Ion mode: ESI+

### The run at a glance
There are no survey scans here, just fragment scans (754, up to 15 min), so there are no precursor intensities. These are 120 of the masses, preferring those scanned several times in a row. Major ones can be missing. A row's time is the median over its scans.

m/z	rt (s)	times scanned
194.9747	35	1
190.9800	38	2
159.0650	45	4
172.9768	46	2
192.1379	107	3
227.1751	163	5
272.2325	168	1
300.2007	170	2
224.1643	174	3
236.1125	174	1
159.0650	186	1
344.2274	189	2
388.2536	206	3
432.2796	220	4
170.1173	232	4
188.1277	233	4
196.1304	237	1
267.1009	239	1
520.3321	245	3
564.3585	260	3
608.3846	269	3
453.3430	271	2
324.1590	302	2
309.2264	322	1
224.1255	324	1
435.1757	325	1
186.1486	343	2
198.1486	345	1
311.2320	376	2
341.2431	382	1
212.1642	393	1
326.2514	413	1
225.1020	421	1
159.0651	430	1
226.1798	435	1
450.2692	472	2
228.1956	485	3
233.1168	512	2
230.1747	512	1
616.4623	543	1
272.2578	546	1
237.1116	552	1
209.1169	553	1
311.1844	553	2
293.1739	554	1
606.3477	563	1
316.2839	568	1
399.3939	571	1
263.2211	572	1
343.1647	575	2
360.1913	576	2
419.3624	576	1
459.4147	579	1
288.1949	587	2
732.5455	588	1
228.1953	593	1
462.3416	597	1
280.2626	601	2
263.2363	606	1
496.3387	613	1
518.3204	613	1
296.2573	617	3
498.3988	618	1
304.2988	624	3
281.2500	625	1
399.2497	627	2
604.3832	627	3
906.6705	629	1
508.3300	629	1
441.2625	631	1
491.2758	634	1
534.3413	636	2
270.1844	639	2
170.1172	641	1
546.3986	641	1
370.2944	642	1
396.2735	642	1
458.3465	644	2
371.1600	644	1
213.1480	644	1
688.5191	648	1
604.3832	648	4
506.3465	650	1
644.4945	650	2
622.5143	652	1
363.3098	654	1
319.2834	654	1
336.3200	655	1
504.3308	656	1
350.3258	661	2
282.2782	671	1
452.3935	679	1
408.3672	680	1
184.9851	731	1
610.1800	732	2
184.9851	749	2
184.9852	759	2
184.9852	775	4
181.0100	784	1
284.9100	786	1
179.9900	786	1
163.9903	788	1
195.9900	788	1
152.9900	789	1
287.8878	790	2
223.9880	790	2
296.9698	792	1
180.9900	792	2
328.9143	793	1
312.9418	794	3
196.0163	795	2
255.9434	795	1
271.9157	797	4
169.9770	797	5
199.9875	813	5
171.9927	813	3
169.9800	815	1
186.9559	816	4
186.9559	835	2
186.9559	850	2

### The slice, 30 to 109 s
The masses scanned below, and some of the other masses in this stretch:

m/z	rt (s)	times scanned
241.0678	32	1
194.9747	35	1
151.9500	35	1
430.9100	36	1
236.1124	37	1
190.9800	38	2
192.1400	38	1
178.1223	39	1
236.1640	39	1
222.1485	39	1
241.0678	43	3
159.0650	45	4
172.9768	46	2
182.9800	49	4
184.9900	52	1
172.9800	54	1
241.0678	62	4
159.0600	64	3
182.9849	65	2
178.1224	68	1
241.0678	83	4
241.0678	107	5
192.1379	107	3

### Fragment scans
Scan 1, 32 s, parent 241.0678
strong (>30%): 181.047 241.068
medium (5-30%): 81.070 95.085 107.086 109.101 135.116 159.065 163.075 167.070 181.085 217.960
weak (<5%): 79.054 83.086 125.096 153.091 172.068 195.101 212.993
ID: [M+Na]+ of C9H14O6; probably triacetin, CC(=O)OCC(COC(C)=O)OC(C)=O or a near isomer.
Structure candidates for C9H14O6 [M+Na]+, most likely first:
  triacetin, CC(=O)OCC(COC(C)=O)OC(C)=O 0.34
  other 0.66
Annotated peaks:
  241.068 = C9H14NaO6+ (precursor)
  181.047 = C7H10NaO4+ (loss of C2H4O2)
  167.070 = C9H11O3+
  159.065 = C7H11O4+ (loss of C2H3NaO2)
  95.085 = C7H11+
  81.070 = C6H9+

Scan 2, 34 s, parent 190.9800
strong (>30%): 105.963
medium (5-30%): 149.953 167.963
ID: Likely inorganic or metal-containing ion.

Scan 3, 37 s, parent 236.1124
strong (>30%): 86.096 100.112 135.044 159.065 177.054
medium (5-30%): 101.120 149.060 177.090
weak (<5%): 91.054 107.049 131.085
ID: The ion is C9H18NO6+.
Annotated peaks:
  159.065 = C7H11O4+ (loss of C2H7NO2)
  135.044 = C8H7O2+
  107.049 = C7H7O+

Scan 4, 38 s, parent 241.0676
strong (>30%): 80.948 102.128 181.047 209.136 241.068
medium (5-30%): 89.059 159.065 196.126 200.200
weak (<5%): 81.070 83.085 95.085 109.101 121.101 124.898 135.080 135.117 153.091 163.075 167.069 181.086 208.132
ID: C9H14NaO6+; most likely C9H14O6 as [M+Na]+. No structure assigned.
Structure candidates for C9H14O6 [M+Na]+, most likely first:
  triacetin, CC(=O)OCC(COC(C)=O)OC(C)=O 0.35
  dimethyl 3-acetyloxypentanedioate, COC(=O)CC(CC(=O)OC)OC(C)=O 0.03
  other 0.62
Annotated peaks:
  241.068 = C9H14NaO6+ (precursor)
  181.047 = C7H10NaO4+ (loss of C2H4O2)
  159.065 = C7H11O4+ (loss of C2H3NaO2)
  89.059 = C4H9O2+

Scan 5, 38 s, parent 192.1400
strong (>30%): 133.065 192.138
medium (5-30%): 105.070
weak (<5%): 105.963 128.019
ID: The ion is C12H18NO+.
Annotated peaks:
  192.138 = C12H18NO+ (precursor)
  133.065 = C9H9O+ (loss of C3H9N)
  105.070 = C8H9+ (loss of C4H9NO)

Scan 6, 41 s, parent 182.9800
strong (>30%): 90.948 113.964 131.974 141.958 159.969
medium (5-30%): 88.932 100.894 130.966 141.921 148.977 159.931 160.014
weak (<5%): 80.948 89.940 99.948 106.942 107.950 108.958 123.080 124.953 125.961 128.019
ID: Likely inorganic or metal-containing ion.

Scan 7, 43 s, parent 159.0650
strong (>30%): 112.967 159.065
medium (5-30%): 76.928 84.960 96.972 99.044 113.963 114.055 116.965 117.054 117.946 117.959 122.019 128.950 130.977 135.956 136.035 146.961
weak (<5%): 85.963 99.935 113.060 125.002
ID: The ion is C7H11O4+. Possibly formed in the source. Some main peaks are unassigned, so the spectrum may be mixed.

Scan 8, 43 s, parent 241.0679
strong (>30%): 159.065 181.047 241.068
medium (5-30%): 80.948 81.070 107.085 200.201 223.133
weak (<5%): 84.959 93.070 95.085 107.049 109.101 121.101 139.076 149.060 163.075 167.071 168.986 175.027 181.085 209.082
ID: triacetin, CC(=O)OCC(COC(C)=O)OC(C)=O or a close isomer (C9H14O6, [M+Na]+).
Structure candidates for C9H14O6 [M+Na]+, most likely first:
  triacetin, CC(=O)OCC(COC(C)=O)OC(C)=O 0.48
  other 0.52
Annotated peaks:
  241.068 = C9H14NaO6+ (precursor)
  181.047 = C7H10NaO4+ (loss of C2H4O2)
  159.065 = C7H11O4+ (loss of C2H3NaO2)
  95.085 = C7H11+
  81.070 = C6H9+

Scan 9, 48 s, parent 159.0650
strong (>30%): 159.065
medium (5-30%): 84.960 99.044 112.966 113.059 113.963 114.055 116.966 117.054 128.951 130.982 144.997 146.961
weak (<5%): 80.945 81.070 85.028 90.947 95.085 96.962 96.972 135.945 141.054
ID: The ion is C7H11O4+. Possibly formed in the source.

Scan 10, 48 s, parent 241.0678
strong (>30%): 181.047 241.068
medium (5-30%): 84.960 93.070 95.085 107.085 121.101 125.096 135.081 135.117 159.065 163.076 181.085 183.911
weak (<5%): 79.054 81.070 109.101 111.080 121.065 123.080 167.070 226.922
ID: [M+Na]+ of C9H14O6; probably triacetin, CC(=O)OCC(COC(C)=O)OC(C)=O or a near isomer.
Structure candidates for C9H14O6 [M+Na]+, most likely first:
  triacetin, CC(=O)OCC(COC(C)=O)OC(C)=O 0.35
  other 0.65
Annotated peaks:
  241.068 = C9H14NaO6+ (precursor)
  181.047 = C7H10NaO4+ (loss of C2H4O2)
  159.065 = C7H11O4+ (loss of C2H3NaO2)
  123.080 = C8H11O+
  121.065 = C8H9O+
  95.085 = C7H11+
  93.070 = C7H9+
  81.070 = C6H9+
  79.054 = C6H7+

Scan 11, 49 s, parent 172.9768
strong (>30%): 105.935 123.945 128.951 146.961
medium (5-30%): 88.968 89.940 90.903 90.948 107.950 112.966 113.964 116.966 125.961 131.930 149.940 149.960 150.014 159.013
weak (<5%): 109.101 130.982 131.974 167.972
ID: Likely inorganic or metal-containing ion.

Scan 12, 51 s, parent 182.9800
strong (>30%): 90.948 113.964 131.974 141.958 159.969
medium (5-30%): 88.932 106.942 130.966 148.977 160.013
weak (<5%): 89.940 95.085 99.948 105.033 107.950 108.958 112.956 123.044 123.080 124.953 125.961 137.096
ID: Likely inorganic or metal-containing ion.

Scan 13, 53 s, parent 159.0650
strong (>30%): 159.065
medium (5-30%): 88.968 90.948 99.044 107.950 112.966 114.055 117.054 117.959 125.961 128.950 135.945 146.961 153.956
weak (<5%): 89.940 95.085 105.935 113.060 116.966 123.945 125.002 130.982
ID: The ion is C7H11O4+. Possibly formed in the source.

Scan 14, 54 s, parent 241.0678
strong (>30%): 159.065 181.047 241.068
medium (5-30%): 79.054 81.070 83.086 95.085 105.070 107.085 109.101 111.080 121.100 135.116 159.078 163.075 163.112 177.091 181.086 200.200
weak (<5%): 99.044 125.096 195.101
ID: [M+Na]+ of C9H14O6; probably triacetin, CC(=O)OCC(COC(C)=O)OC(C)=O or a near isomer.
Structure candidates for C9H14O6 [M+Na]+, most likely first:
  triacetin, CC(=O)OCC(COC(C)=O)OC(C)=O 0.34
  other 0.66
Annotated peaks:
  241.068 = C9H14NaO6+ (precursor)
  181.047 = C7H10NaO4+ (loss of C2H4O2)
  159.065 = C7H11O4+ (loss of C2H3NaO2)
  111.080 = C7H11O+
  105.070 = C8H9+
  99.044 = C5H7O2+
  95.085 = C7H11+
  83.086 = C6H11+
  81.070 = C6H9+
  79.054 = C6H7+

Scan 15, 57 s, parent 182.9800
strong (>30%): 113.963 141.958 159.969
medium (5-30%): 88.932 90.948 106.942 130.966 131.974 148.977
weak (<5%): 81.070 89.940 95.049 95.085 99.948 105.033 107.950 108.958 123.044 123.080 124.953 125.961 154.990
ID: Likely inorganic or metal-containing ion.

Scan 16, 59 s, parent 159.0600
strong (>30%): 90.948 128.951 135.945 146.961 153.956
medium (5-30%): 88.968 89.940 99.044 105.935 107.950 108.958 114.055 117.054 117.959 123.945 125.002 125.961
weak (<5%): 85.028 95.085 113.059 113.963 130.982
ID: Not annotated.

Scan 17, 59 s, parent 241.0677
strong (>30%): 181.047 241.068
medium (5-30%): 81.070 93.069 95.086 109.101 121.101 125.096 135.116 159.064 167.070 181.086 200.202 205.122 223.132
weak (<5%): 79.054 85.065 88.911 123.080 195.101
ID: triacetin, CC(=O)OCC(COC(C)=O)OC(C)=O or a close isomer (C9H14O6, [M+Na]+).
Structure candidates for C9H14O6 [M+Na]+, most likely first:
  triacetin, CC(=O)OCC(COC(C)=O)OC(C)=O 0.48
  other 0.52
Annotated peaks:
  241.068 = C9H14NaO6+ (precursor)
  181.047 = C7H10NaO4+ (loss of C2H4O2)
  167.070 = C9H11O3+
  159.064 = C7H11O4+ (loss of C2H3NaO2)
  123.080 = C8H11O+
  95.086 = C7H11+
  93.069 = C7H9+
  81.070 = C6H9+

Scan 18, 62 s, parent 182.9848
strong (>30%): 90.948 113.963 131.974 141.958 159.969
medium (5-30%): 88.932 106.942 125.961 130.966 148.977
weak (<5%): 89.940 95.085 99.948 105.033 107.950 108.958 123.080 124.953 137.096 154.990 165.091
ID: Likely inorganic or metal-containing ion.

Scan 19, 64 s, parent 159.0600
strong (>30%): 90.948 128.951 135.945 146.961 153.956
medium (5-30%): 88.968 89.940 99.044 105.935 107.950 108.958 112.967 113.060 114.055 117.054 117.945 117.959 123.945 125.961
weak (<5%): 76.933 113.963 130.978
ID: Not annotated.

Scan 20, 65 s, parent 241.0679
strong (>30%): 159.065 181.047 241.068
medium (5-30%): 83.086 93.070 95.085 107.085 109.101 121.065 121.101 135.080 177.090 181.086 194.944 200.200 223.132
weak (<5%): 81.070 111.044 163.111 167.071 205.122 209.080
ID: [M+Na]+ of C9H14O6; probably triacetin, CC(=O)OCC(COC(C)=O)OC(C)=O or a near isomer.
Structure candidates for C9H14O6 [M+Na]+, most likely first:
  triacetin, CC(=O)OCC(COC(C)=O)OC(C)=O 0.34
  other 0.66
Annotated peaks:
  241.068 = C9H14NaO6+ (precursor)
  181.047 = C7H10NaO4+ (loss of C2H4O2)
  167.071 = C9H11O3+
  159.065 = C7H11O4+ (loss of C2H3NaO2)
  121.065 = C8H9O+
  111.044 = C6H7O2+
  95.085 = C7H11+
  93.070 = C7H9+
  83.086 = C6H11+
  81.070 = C6H9+

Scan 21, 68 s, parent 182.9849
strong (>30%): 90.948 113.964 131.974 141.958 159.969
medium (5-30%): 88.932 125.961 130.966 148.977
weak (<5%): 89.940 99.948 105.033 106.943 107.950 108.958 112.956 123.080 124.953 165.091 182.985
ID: Likely inorganic or metal-containing ion.

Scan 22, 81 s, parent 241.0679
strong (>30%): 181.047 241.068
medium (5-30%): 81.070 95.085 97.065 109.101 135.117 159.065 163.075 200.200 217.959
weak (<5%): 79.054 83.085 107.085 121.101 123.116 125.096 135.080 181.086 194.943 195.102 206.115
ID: triacetin, CC(=O)OCC(COC(C)=O)OC(C)=O or a close isomer (C9H14O6, [M+Na]+). Class: Glycerolipids.
Structure candidates for C9H14O6 [M+Na]+, most likely first:
  triacetin, CC(=O)OCC(COC(C)=O)OC(C)=O 0.47
  other 0.53
Annotated peaks:
  241.068 = C9H14NaO6+ (precursor)
  181.047 = C7H10NaO4+ (loss of C2H4O2)
  159.065 = C7H11O4+ (loss of C2H3NaO2)
  97.065 = C6H9O+
  95.085 = C7H11+
  83.085 = C6H11+
  81.070 = C6H9+
  79.054 = C6H7+

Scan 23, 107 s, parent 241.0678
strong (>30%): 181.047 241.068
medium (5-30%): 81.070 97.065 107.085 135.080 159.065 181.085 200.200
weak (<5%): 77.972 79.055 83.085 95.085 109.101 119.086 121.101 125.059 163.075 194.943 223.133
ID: triacetin, CC(=O)OCC(COC(C)=O)OC(C)=O or a close isomer (C9H14O6, [M+Na]+).
Structure candidates for C9H14O6 [M+Na]+, most likely first:
  triacetin, CC(=O)OCC(COC(C)=O)OC(C)=O 0.48
  other 0.52
Annotated peaks:
  241.068 = C9H14NaO6+ (precursor)
  181.047 = C7H10NaO4+ (loss of C2H4O2)
  159.065 = C7H11O4+ (loss of C2H3NaO2)
  125.059 = C7H9O2+
  97.065 = C6H9O+
  95.085 = C7H11+
  81.070 = C6H9+
  79.055 = C6H7+

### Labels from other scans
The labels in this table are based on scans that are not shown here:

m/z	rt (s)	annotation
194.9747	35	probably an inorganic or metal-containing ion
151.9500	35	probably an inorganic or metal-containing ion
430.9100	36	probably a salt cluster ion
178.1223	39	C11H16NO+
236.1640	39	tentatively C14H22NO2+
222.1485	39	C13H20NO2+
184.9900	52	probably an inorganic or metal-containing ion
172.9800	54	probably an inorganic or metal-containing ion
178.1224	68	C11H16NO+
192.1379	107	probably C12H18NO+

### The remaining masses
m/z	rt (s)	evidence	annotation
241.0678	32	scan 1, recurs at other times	likely triacetin or an isomer, C9H14O6 [M+Na]+ (perhaps background, or a peak's tail)
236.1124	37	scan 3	C9H18NO6+
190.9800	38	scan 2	probably an inorganic or metal-containing ion
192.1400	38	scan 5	C12H18NO+
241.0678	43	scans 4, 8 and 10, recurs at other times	triacetin or an isomer, C9H14O6 [M+Na]+ (perhaps background, or a peak's tail)
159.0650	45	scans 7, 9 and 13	probably C7H11O4+ (the spectrum may be mixed)
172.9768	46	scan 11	probably an inorganic or metal-containing ion
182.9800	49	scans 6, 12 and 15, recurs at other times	probably an inorganic or metal-containing ion (perhaps background, or a peak's tail)
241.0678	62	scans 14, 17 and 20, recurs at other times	likely triacetin or an isomer, C9H14O6 [M+Na]+ (perhaps background, or a peak's tail)
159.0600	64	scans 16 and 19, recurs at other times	unknown (perhaps background, or a peak's tail)
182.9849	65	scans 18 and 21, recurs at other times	probably an inorganic or metal-containing ion (perhaps background, or a peak's tail)
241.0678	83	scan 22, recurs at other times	triacetin or an isomer, C9H14O6 [M+Na]+ (perhaps background, or a peak's tail)
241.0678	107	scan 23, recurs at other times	triacetin or an isomer, C9H14O6 [M+Na]+ (perhaps background, or a peak's tail)